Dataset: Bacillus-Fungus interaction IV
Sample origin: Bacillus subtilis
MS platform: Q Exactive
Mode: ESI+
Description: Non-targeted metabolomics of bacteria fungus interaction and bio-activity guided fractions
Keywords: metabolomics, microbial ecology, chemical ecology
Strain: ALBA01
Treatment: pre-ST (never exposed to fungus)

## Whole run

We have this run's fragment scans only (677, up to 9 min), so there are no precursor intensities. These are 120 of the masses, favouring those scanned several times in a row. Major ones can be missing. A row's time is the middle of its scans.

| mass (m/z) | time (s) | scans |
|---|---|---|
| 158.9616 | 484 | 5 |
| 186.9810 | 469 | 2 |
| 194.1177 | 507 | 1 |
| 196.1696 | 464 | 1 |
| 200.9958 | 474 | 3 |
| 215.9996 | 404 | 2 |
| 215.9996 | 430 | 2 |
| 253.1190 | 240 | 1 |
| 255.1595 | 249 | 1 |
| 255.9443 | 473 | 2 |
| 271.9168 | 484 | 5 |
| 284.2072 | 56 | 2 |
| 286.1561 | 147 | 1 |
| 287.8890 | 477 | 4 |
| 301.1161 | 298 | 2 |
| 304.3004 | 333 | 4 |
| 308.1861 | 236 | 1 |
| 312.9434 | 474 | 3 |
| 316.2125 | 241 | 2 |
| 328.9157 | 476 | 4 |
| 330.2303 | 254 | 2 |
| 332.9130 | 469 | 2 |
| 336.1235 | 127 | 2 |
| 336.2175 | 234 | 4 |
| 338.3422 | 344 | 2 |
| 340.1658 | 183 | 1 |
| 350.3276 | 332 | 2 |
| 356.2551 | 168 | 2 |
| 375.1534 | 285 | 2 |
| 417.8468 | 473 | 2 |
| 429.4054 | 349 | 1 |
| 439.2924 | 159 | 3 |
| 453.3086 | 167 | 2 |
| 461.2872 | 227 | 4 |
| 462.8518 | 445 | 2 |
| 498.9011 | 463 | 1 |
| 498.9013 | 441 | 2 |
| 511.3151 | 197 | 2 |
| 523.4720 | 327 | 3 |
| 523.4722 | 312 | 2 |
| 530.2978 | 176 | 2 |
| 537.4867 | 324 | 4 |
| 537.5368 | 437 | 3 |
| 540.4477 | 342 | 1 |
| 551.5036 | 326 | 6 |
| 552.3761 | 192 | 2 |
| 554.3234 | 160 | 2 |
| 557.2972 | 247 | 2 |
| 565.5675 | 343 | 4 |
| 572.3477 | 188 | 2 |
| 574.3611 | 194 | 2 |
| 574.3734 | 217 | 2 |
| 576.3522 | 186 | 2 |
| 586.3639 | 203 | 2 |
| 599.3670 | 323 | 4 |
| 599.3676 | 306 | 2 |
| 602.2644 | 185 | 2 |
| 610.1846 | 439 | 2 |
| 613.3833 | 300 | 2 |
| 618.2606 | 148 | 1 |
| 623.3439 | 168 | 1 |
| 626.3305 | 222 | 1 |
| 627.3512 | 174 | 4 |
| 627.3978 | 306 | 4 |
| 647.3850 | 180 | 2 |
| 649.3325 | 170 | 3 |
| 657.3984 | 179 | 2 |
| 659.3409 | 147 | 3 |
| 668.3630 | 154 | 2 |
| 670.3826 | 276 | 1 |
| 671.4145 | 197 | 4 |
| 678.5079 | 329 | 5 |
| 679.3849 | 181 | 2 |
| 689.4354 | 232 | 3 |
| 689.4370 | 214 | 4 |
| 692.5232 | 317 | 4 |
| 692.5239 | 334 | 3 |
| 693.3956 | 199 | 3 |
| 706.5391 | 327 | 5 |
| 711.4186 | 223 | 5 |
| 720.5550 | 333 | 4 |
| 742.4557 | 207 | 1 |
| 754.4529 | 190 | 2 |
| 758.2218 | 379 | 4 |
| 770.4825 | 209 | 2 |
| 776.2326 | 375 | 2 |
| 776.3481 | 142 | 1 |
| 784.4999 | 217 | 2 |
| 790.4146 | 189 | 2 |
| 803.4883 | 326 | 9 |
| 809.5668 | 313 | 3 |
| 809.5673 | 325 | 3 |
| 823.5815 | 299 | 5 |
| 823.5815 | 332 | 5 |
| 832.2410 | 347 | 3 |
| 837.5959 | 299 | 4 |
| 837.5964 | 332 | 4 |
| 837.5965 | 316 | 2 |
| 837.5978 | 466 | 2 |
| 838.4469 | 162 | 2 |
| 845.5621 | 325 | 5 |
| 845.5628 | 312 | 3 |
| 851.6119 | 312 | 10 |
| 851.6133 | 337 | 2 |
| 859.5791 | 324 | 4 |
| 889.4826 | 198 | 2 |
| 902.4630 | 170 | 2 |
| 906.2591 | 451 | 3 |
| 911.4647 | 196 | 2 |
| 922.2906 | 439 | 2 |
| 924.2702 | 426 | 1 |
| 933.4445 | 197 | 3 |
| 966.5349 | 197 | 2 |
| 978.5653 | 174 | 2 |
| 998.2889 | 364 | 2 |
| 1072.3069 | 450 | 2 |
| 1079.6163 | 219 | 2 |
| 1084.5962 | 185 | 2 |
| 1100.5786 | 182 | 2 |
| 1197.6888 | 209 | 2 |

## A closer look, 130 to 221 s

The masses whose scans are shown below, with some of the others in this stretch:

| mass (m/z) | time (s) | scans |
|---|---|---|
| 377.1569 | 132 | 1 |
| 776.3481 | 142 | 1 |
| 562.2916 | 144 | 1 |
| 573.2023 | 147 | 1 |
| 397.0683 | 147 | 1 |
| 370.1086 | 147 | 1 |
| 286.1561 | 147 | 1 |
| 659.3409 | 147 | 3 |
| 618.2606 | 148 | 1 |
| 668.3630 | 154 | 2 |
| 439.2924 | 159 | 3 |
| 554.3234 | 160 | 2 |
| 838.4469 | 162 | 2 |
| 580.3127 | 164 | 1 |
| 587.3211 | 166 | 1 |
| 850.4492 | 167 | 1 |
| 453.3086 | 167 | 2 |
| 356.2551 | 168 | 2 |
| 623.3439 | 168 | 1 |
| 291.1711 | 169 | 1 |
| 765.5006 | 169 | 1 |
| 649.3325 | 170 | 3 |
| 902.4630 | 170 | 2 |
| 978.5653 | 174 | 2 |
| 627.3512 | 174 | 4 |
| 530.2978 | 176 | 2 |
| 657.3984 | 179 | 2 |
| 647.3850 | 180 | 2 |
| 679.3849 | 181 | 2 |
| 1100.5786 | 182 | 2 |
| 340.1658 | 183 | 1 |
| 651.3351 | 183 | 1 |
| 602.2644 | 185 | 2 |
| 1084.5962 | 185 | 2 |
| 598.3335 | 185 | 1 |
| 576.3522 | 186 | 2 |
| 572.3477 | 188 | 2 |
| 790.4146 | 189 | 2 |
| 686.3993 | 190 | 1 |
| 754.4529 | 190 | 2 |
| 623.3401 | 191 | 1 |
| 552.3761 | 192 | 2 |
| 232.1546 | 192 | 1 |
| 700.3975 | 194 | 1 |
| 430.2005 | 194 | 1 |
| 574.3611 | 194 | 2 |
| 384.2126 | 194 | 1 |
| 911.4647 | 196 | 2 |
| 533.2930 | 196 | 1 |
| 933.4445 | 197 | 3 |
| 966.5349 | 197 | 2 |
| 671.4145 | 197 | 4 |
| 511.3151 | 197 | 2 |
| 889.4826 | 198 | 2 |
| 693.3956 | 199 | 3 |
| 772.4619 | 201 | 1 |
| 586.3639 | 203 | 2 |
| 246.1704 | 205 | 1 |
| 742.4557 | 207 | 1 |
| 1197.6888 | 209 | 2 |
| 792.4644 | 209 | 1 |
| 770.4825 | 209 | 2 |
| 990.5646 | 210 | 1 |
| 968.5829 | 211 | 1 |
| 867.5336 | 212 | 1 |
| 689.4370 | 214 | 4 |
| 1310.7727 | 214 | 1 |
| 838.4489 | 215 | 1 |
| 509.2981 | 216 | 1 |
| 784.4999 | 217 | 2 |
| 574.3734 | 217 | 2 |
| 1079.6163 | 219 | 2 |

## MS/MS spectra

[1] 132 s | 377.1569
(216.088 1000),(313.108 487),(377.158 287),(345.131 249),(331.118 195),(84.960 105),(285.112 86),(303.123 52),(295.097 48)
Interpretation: Losses from the precursor: CH4O to 345.131. Tentative composition C16H21N6O5+. (p = 0.61).
Ranked candidates for C16H20N6O5 [M+H]+: COC(=O)NC(CCc1c(C)nc2n(C)c3nc[nH]c3c(=O)n12)C(=O)OC, p=49% | none of these, p=51%

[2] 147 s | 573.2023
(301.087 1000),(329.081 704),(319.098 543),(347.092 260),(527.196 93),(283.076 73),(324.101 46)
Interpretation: Candidate ion formulas, none certain: C35H29N2O6+, score 0.50. The first would be C35H28N2O6 as [M+H]+. Assuming C35H29N2O6+: fragments: 329.081 C21H13O4+, 301.087 C20H13O3+. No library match.

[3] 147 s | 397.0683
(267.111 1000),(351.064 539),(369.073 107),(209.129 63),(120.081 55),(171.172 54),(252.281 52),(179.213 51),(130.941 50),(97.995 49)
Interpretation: Losses from the precursor: CO to 369.073, CH2O2 to 351.064. Small ions: 120.081 C8H10N+. Candidate ion formulas, none certain: C14H18N2NaO8S+, score 0.75. The first would be C14H18N2O8S as [M+Na]+. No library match.

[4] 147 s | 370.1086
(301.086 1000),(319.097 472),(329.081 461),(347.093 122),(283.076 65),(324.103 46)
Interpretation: Candidate ion formulas, none certain: C23H16NO4+, score 0.78. Assuming C23H16NO4+: assigned ions: 329.081 C21H13O4+, 301.086 C20H13O3+. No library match.

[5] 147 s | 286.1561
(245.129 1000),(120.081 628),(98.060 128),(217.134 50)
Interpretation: Tentative composition C16H20N3O2+. (p = 0.79)

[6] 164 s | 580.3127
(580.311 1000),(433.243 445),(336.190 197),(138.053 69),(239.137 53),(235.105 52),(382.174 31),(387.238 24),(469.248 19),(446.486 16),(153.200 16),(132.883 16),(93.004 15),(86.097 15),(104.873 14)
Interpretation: Likely CC(C)C(N)C(=O)NC(C(=O)N1CCCC1C(=O)N1CCCC1C(=O)NC(Cc1ccccc1)C(=O)O)C(C)C or a close isomer (C29H43N5O6, [M+Na]+). (p = 0.77) Likely class: Polypeptides.

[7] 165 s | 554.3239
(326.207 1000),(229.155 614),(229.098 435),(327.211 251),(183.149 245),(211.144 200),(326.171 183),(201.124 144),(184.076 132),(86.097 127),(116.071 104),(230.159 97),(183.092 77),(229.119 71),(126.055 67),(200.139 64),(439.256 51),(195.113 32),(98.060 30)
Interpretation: Small ions: 126.055 C6H8NO2+, 116.071 C5H10NO2+, 86.097 C5H12N+. Candidate ion formulas, none certain: C31H44N3O6+, score 0.12. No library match.

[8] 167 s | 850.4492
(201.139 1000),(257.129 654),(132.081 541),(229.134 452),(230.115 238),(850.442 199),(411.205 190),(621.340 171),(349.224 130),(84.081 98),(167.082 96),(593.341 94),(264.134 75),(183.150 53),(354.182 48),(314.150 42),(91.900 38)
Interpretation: Tentative composition C42H60N9O10+. (p = 0.59)

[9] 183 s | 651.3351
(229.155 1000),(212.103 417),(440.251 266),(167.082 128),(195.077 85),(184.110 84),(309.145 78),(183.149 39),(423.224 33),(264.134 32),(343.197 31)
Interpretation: Assigned product ions: 229.155 C11H21N2O3+, 212.103 C9H14N3O3+, 195.077 C9H11N2O3+, 167.082 C8H11N2O2+. C30H47N6O10+; most likely C30H46N6O10 as [M+H]+. No structure assigned. (p = 0.97)

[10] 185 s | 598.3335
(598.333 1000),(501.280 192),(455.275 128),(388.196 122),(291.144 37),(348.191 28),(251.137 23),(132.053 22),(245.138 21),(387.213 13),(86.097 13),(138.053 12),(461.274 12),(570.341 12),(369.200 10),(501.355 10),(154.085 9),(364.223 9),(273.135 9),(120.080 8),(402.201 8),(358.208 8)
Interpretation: C28H45N7NaO6+; most likely C28H45N7O6 as [M+Na]+. No structure assigned. (p = 0.99) Likely class: Polypeptides.

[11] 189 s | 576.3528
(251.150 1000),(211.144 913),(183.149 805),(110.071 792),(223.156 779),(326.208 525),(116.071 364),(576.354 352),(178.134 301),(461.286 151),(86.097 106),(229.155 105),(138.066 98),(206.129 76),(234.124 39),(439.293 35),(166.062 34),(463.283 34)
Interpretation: Elutes with scan 10, and together they fit one molecule, C28H45N7O6, as [M+Na]+ there and [M+H]+ here. So this ion is probably C28H46N7O6+.

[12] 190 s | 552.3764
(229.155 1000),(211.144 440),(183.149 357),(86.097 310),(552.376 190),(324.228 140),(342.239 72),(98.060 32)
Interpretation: C28H50N5O6+; most likely C28H49N5O6 as [M+H]+. No structure assigned. (p = 1.00). Likely class: Carboxylic acids and derivatives.
Ranked candidates for C28H49N5O6 [M+H]+: CC(C)CC(N)C(=O)N1CCCC1C(=O)NC(CC(C)C)C(=O)N1CCCC1C(=O)NC(CC(C)C)C(=O)O, p=33% | CCC(C)C(N)C(=O)N1CCCC1C(=O)NC(C(=O)N1CCCC1C(=O)NC(C(=O)O)C(C)CC)C(C)CC (in silico), p=10% | none of these, p=57%

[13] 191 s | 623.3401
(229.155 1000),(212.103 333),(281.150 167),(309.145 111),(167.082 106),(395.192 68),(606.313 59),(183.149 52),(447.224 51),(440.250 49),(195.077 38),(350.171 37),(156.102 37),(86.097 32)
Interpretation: Assigned product ions: 229.155 C11H21N2O3+, 212.103 C9H14N3O3+. C29H47N6O9+; most likely C29H46N6O9 as [M+H]+. No structure assigned. (p = 0.98)

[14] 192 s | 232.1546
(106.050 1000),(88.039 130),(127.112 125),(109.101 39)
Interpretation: The ion is C11H22NO4+. (p = 1.00) Likely class: Carboxylic acids and derivatives.

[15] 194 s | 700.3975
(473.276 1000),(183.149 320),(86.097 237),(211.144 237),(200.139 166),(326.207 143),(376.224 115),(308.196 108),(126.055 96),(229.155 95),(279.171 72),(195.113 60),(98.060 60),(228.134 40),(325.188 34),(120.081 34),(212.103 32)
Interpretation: Small ions: 126.055 C6H8NO2+, 98.060 C5H8NO+, 86.097 C5H12N+. Commonly read as 86.097 (leucine or isoleucine immonium), though other structures fit. No confident formula. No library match.

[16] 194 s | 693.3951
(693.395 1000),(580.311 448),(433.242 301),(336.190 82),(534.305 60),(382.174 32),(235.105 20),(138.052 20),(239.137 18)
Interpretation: C35H54N6NaO7+; most likely C35H54N6O7 as [M+Na]+. No structure assigned. (p = 0.99). Likely class: Polypeptides.
Ranked candidates for C35H54N6O7 [M+Na]+: CC(C)CC(NC(=O)C(Cc1ccccc1)NC(=O)C1CCCN1C(=O)C1CCCN1C(=O)C(NC(=O)C(N)C(C)C)C(C)C)C(=O)O, p=45% | CCC(C)C(NC(=O)C(Cc1ccccc1)NC(=O)C1CCCN1C(=O)C1CCCN1C(=O)C(NC(=O)C(N)C(C)C)C(C)C)C(=O)O (in silico), p=5% | none of these, p=50%

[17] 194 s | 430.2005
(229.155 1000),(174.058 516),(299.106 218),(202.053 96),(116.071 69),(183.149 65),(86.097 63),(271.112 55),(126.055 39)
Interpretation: C19H32N3O6S+; most likely C19H31N3O6S as [M+H]+. No structure assigned. (p = 0.92) Likely class: Carboxylic acids and derivatives.

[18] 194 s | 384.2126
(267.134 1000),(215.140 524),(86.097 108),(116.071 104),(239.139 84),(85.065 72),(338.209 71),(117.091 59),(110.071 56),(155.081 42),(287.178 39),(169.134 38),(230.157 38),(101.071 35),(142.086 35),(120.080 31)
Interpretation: C18H30N3O6+; most likely C18H29N3O6 as [M+H]+. No structure assigned. (p = 0.97)

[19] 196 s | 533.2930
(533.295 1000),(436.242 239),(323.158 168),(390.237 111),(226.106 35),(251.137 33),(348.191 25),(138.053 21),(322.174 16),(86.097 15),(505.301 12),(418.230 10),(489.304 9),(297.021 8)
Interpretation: Peaks explained: 436.242 C20H35N3NaO6+, 390.237 C19H33N3NaO4+, 348.191 C16H27N3NaO4+, 323.158 C14H24N2NaO5+, 251.137 C11H20N2NaO3+, 226.106 C9H17NNaO4+. C25H42N4NaO7+; most likely C25H42N4O7 as [M+Na]+. No structure assigned. (p = 0.99) Likely class: Polypeptides.

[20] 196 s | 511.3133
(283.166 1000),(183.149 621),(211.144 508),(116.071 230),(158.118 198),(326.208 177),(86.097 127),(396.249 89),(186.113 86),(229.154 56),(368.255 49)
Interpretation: C25H43N4O7+; most likely C25H42N4O7 as [M+H]+. No structure assigned. Another ion of the same compound would help confirm this. (p = 0.92)

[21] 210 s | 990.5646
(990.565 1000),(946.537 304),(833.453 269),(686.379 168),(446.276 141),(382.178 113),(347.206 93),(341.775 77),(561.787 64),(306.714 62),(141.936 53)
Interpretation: Fragments: 946.537 C47H73N9NaO10+, 833.453 C41H62N8NaO9+. Tentatively CC(C)CC(NC(=O)C(Cc1ccccc1)NC(=O)C1CCCN1C(=O)C1CCCN1C(=O)C(NC(=O)C(NC(=O)C(NC(=O)C1CCCN1C(=O)C(N)C(C)O)C(C)C)C(C)C)C(C)C)C(=O)O or a related isomer (C49H77N9O11, [M+Na]+). (p = 0.52). Likely class: Polypeptides.
Ranked candidates for C49H77N9O11 [M+Na]+: CC(C)CC(NC(=O)C(Cc1ccccc1)NC(=O)C1CCCN1C(=O)C1CCCN1C(=O)C(NC(=O)C(NC(=O)C(NC(=O)C1CCCN1C(=O)C(N)C(C)O)C(C)C)C(C)C)C(C)C)C(=O)O, p=18% | none of these, p=82%

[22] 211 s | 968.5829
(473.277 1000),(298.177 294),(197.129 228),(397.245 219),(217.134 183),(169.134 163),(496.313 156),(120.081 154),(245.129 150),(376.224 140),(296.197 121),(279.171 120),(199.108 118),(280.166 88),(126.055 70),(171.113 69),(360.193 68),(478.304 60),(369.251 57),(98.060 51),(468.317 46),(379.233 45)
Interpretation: Appears at about the same time as scan 21, and the two masses fit one molecule, C49H77N9O11, as [M+Na]+ there and [M+H]+ here. Tentatively CC(C)CC(NC(=O)C(Cc1ccccc1)NC(=O)C1CCCN1C(=O)C1CCCN1C(=O)C(NC(=O)C(NC(=O)C(NC(=O)C1CCCN1C(=O)C(N)C(C)O)C(C)C)C(C)C)C(C)C)C(=O)O or a related isomer (C49H77N9O11, [M+H]+). (p = 0.51). Likely class: Polypeptides.
Ranked candidates for C49H77N9O11 [M+H]+: CC(C)CC(NC(=O)C(Cc1ccccc1)NC(=O)C1CCCN1C(=O)C1CCCN1C(=O)C(NC(=O)C(NC(=O)C(NC(=O)C1CCCN1C(=O)C(N)C(C)O)C(C)C)C(C)C)C(C)C)C(=O)O, p=29% | none of these, p=71%

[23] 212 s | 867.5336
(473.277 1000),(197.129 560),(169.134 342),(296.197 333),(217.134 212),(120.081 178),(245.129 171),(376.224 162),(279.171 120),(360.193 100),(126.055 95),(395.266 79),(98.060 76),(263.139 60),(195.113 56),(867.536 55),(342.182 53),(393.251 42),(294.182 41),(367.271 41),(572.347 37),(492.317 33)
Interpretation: Tentative composition C45H71N8O9+. (p = 0.66)

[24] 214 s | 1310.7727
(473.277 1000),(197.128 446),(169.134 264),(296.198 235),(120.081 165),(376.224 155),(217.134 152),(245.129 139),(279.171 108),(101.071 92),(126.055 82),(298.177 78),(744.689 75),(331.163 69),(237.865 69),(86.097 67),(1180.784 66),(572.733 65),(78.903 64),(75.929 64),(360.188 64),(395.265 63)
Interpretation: Small ions: 169.134 C9H17N2O+, 120.081 C8H10N+, 101.071 C4H9N2O+, 86.097 C5H12N+. Commonly read as 120.081 (phenylalanine immonium), though other structures fit. No confident formula. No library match.

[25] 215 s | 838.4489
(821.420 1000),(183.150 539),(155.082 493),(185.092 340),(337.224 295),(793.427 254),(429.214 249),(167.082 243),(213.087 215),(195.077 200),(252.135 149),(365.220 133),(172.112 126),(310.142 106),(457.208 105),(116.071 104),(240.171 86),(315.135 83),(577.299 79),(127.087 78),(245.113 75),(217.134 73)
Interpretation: Losses from the precursor: NH3 to 821.420, CH3NO to 793.427. C41H60N9O10+; most likely C41H56N8O10 as [M+NH4]+. No structure assigned. A better scan would help confirm this. (p = 0.76)

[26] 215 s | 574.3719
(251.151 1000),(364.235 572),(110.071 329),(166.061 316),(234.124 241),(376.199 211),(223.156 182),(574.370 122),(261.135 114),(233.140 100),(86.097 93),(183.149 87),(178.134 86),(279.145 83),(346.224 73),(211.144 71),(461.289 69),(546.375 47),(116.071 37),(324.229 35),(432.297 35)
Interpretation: C29H48N7O5+; most likely C29H47N7O5 as [M+H]+. No structure assigned. (p = 0.90) Likely class: Carboxylic acids and derivatives.

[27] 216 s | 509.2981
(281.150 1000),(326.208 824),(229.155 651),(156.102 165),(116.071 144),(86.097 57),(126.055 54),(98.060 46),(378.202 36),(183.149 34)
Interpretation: Fragments: 326.208 C16H28N3O4+, 281.150 C14H21N2O4+, 229.155 C11H21N2O3+, 156.102 C8H14NO2+, 116.071 C5H10NO2+, 86.097 C5H12N+. C25H41N4O7+; most likely C25H40N4O7 as [M+H]+. No structure assigned. (p = 0.89) Likely class: Polypeptides.

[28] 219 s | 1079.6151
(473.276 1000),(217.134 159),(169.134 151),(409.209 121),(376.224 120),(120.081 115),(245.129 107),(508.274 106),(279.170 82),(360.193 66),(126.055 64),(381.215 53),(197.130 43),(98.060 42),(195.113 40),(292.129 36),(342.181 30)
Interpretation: Small ions: 169.134 C9H17N2O+, 126.055 C6H8NO2+, 120.081 C8H10N+. No confident formula. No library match.

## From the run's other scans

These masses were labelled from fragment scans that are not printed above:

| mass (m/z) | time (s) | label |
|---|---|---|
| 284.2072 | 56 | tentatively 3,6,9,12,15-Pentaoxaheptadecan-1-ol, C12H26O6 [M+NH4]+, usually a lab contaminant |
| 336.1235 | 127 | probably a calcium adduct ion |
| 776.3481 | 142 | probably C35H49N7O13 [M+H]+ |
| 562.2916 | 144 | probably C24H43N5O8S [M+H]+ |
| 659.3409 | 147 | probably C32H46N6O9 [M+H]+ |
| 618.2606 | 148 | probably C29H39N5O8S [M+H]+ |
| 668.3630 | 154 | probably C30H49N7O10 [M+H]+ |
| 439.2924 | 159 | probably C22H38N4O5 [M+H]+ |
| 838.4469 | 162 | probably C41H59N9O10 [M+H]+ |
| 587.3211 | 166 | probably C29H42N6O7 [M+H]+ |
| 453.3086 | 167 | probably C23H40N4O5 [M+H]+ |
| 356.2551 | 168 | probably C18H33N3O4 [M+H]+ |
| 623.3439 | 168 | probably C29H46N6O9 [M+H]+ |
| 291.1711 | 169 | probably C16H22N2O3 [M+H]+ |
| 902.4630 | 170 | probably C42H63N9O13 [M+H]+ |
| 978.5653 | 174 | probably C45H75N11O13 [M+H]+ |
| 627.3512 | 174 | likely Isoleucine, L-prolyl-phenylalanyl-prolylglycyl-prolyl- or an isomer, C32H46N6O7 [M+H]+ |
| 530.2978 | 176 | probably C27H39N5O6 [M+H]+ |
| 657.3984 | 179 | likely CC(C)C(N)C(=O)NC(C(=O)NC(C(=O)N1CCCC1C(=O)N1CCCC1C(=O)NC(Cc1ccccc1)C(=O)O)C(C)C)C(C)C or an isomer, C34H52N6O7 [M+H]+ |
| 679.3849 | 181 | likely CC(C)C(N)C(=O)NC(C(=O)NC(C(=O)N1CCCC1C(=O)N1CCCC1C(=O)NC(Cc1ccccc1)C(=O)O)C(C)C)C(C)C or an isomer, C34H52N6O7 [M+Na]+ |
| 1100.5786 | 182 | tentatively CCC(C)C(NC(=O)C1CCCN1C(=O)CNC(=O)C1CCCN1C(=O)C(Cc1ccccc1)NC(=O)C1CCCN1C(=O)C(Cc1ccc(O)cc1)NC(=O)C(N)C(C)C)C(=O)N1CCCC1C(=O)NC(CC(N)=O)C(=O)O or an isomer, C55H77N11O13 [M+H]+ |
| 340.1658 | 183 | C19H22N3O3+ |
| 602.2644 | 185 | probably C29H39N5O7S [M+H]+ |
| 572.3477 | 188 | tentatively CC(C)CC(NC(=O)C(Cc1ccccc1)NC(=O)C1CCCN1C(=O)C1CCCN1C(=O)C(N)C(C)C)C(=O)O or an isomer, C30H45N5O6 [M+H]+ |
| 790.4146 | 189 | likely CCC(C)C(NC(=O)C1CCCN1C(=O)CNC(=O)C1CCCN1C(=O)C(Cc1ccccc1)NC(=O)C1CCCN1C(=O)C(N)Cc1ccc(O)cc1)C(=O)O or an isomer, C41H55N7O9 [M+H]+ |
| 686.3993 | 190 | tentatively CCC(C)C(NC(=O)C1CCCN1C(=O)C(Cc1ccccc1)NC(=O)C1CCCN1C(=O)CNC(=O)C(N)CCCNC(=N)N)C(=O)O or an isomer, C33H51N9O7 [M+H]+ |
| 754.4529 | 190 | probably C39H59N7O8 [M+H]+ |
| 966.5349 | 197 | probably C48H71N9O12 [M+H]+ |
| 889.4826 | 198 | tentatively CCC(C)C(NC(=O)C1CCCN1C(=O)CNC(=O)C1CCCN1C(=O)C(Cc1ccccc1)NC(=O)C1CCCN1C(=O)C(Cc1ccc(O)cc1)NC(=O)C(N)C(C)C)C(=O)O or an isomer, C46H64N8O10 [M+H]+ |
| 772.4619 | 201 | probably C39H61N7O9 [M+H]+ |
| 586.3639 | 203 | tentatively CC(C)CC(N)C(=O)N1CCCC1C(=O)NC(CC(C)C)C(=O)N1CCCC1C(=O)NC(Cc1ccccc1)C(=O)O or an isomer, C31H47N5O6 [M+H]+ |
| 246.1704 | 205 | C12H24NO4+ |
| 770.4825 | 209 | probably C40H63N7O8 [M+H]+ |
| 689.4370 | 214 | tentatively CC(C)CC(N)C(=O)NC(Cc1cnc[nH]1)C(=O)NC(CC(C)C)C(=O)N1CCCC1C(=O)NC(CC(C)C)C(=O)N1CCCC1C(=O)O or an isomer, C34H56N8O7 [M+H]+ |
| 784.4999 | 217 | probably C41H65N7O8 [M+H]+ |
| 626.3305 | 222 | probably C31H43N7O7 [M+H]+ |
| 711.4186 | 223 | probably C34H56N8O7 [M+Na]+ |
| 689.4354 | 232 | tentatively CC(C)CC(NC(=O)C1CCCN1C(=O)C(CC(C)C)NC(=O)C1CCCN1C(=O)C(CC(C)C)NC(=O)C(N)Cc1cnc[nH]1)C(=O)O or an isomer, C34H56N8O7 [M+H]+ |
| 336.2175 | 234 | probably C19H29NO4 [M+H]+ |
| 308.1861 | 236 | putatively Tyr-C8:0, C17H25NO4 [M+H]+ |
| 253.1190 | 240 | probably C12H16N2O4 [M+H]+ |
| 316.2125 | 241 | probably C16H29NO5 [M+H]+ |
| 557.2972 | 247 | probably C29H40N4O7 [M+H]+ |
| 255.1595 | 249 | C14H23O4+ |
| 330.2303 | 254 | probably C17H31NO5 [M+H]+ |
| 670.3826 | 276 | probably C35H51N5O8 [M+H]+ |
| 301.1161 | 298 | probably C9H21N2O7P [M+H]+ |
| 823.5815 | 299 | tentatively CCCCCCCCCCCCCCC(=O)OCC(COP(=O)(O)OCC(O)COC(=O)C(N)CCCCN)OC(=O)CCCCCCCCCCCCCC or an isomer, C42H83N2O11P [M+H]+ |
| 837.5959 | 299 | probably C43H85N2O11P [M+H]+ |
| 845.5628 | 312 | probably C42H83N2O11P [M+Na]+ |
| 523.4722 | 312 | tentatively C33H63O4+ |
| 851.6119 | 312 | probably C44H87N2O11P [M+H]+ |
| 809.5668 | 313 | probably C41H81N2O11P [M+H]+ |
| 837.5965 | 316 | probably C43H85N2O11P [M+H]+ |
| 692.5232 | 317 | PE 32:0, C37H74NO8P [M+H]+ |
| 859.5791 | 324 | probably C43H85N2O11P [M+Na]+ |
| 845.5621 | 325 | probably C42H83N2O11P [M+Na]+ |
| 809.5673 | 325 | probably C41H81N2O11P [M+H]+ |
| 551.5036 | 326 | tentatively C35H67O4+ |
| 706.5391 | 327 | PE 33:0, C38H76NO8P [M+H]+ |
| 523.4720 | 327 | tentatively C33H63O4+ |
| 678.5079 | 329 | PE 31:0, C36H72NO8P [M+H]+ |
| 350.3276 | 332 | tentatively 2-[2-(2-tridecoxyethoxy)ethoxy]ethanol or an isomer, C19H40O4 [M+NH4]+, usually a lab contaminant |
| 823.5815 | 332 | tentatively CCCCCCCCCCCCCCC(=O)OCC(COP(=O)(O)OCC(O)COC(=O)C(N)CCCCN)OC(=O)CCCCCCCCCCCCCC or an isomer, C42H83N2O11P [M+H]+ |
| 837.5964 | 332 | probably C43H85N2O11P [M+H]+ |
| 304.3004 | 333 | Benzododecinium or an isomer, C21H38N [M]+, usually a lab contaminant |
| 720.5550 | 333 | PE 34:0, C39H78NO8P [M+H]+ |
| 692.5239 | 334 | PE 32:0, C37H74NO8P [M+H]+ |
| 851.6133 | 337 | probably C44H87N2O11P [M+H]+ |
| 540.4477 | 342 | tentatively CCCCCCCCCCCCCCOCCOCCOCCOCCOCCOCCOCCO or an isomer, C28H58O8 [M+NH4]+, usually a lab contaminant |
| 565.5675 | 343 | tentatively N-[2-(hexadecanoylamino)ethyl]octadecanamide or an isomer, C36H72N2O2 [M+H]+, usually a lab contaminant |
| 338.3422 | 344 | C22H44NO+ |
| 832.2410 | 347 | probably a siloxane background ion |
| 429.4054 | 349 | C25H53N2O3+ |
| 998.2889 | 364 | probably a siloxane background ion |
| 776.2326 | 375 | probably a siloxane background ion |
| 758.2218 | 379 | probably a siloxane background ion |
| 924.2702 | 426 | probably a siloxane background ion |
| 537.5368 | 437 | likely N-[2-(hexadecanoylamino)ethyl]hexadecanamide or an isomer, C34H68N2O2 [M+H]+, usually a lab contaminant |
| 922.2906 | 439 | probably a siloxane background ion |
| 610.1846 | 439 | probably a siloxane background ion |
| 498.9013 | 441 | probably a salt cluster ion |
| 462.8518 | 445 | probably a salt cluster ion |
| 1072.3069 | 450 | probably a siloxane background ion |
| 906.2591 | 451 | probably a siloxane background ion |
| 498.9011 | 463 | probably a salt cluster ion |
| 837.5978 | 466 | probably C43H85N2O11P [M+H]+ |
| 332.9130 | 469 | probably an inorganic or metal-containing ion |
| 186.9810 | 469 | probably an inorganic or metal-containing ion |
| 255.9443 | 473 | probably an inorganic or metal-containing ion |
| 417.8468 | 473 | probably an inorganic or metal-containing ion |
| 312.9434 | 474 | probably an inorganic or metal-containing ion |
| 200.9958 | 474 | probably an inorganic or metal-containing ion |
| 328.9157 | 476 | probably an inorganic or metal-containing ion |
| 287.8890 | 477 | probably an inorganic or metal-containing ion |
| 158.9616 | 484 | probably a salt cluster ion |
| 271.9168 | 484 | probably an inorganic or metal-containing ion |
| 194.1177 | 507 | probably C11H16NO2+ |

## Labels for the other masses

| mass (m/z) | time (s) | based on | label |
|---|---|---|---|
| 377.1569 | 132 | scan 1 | tentatively C16H21N6O5+ |
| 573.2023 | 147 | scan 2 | no label |
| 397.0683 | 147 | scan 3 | no label |
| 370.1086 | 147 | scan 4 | no label |
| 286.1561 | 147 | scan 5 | tentatively C16H20N3O2+ |
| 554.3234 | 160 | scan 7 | no label |
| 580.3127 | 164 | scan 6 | likely CC(C)C(N)C(=O)NC(C(=O)N1CCCC1C(=O)N1CCCC1C(=O)NC(Cc1ccccc1)C(=O)O)C(C)C or an isomer, C29H43N5O6 [M+Na]+ |
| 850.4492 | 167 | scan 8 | tentatively C42H60N9O10+ |
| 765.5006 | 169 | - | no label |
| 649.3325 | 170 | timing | probably [M+Na]+ of the molecule that gives 627.3512 (C32H46N6O7) |
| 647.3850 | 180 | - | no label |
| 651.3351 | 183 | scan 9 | probably C30H46N6O10 [M+H]+ |
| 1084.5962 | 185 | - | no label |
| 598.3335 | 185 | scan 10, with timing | probably [M+Na]+ of the molecule that gives 576.3522 (C28H45N7O6) |
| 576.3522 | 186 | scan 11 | probably C28H45N7O6 [M+H]+ |
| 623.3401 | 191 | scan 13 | probably C29H46N6O9 [M+H]+ |
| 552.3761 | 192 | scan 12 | probably C28H49N5O6 [M+H]+ |
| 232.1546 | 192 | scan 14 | C11H22NO4+ |
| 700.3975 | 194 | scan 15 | no label |
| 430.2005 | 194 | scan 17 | probably C19H31N3O6S [M+H]+ |
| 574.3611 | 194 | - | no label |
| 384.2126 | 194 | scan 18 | probably C18H29N3O6 [M+H]+ |
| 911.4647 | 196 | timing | probably [M+Na]+ of the molecule that gives 889.4826 (C46H64N8O10) |
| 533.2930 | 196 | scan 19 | probably C25H42N4O7 [M+Na]+ |
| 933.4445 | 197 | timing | probably [M+2Na-H]+ of the molecule that gives 889.4826 (C46H64N8O10) |
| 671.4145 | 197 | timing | probably [M+H]+ of the molecule that gives 693.3956 (C35H54N6O7) |
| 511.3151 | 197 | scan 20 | probably C25H42N4O7 [M+H]+ |
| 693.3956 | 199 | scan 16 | probably C35H54N6O7 [M+Na]+ |
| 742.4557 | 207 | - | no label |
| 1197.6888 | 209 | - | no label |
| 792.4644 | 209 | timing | probably [M+Na]+ of the molecule that gives 770.4825 (C40H63N7O8) |
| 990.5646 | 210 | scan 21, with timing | probably [M+Na]+ of the molecule that gives 968.5829 (C49H77N9O11) |
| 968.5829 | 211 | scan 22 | tentatively CC(C)CC(NC(=O)C(Cc1ccccc1)NC(=O)C1CCCN1C(=O)C1CCCN1C(=O)C(NC(=O)C(NC(=O)C(NC(=O)C1CCCN1C(=O)C(N)C(C)O)C(C)C)C(C)C)C(C)C)C(=O)O or an isomer, C49H77N9O11 [M+H]+ |
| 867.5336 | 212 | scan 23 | tentatively C45H71N8O9+ |
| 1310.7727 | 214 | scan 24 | no label |
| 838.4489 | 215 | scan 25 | probably C41H56N8O10 [M+NH4]+ |
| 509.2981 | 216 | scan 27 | probably C25H40N4O7 [M+H]+ |
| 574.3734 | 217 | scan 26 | probably C29H47N7O5 [M+H]+ |
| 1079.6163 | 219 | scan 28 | no label |
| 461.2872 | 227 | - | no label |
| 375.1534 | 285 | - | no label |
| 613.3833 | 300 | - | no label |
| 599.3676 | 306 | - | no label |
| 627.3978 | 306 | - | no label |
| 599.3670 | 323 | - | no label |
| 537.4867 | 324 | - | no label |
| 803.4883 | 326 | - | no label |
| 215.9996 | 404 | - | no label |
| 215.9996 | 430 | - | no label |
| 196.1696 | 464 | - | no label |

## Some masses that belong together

- At 174 s, 2 masses probably come from one molecule, likely Isoleucine, L-prolyl-phenylalanyl-prolylglycyl-prolyl- or an isomer (C32H46N6O7): 627.3512 [M+H]+ and 649.3325 [M+Na]+.
- At 186 s, 2 masses probably come from one molecule, C28H45N7O6: 576.3522 [M+H]+ and 598.3335 [M+Na]+.
- At 198 s, 3 masses probably come from one molecule, tentatively CCC(C)C(NC(=O)C1CCCN1C(=O)CNC(=O)C1CCCN1C(=O)C(Cc1ccccc1)NC(=O)C1CCCN1C(=O)C(Cc1ccc(O)cc1)NC(=O)C(N)C(C)C)C(=O)O or an isomer (C46H64N8O10): 889.4826 [M+H]+, 911.4647 [M+Na]+ and 933.4445 [M+2Na-H]+.
- At 199 s, 2 masses probably come from one molecule, C35H54N6O7: 693.3956 [M+Na]+ and 671.4145 [M+H]+.
- At 209 s, 2 masses probably come from one molecule, C40H63N7O8: 770.4825 [M+H]+ and 792.4644 [M+Na]+.
- At 211 s, 2 masses probably come from one molecule, tentatively CC(C)CC(NC(=O)C(Cc1ccccc1)NC(=O)C1CCCN1C(=O)C1CCCN1C(=O)C(NC(=O)C(NC(=O)C(NC(=O)C1CCCN1C(=O)C(N)C(C)O)C(C)C)C(C)C)C(C)C)C(=O)O or an isomer (C49H77N9O11): 968.5829 [M+H]+ and 990.5646 [M+Na]+.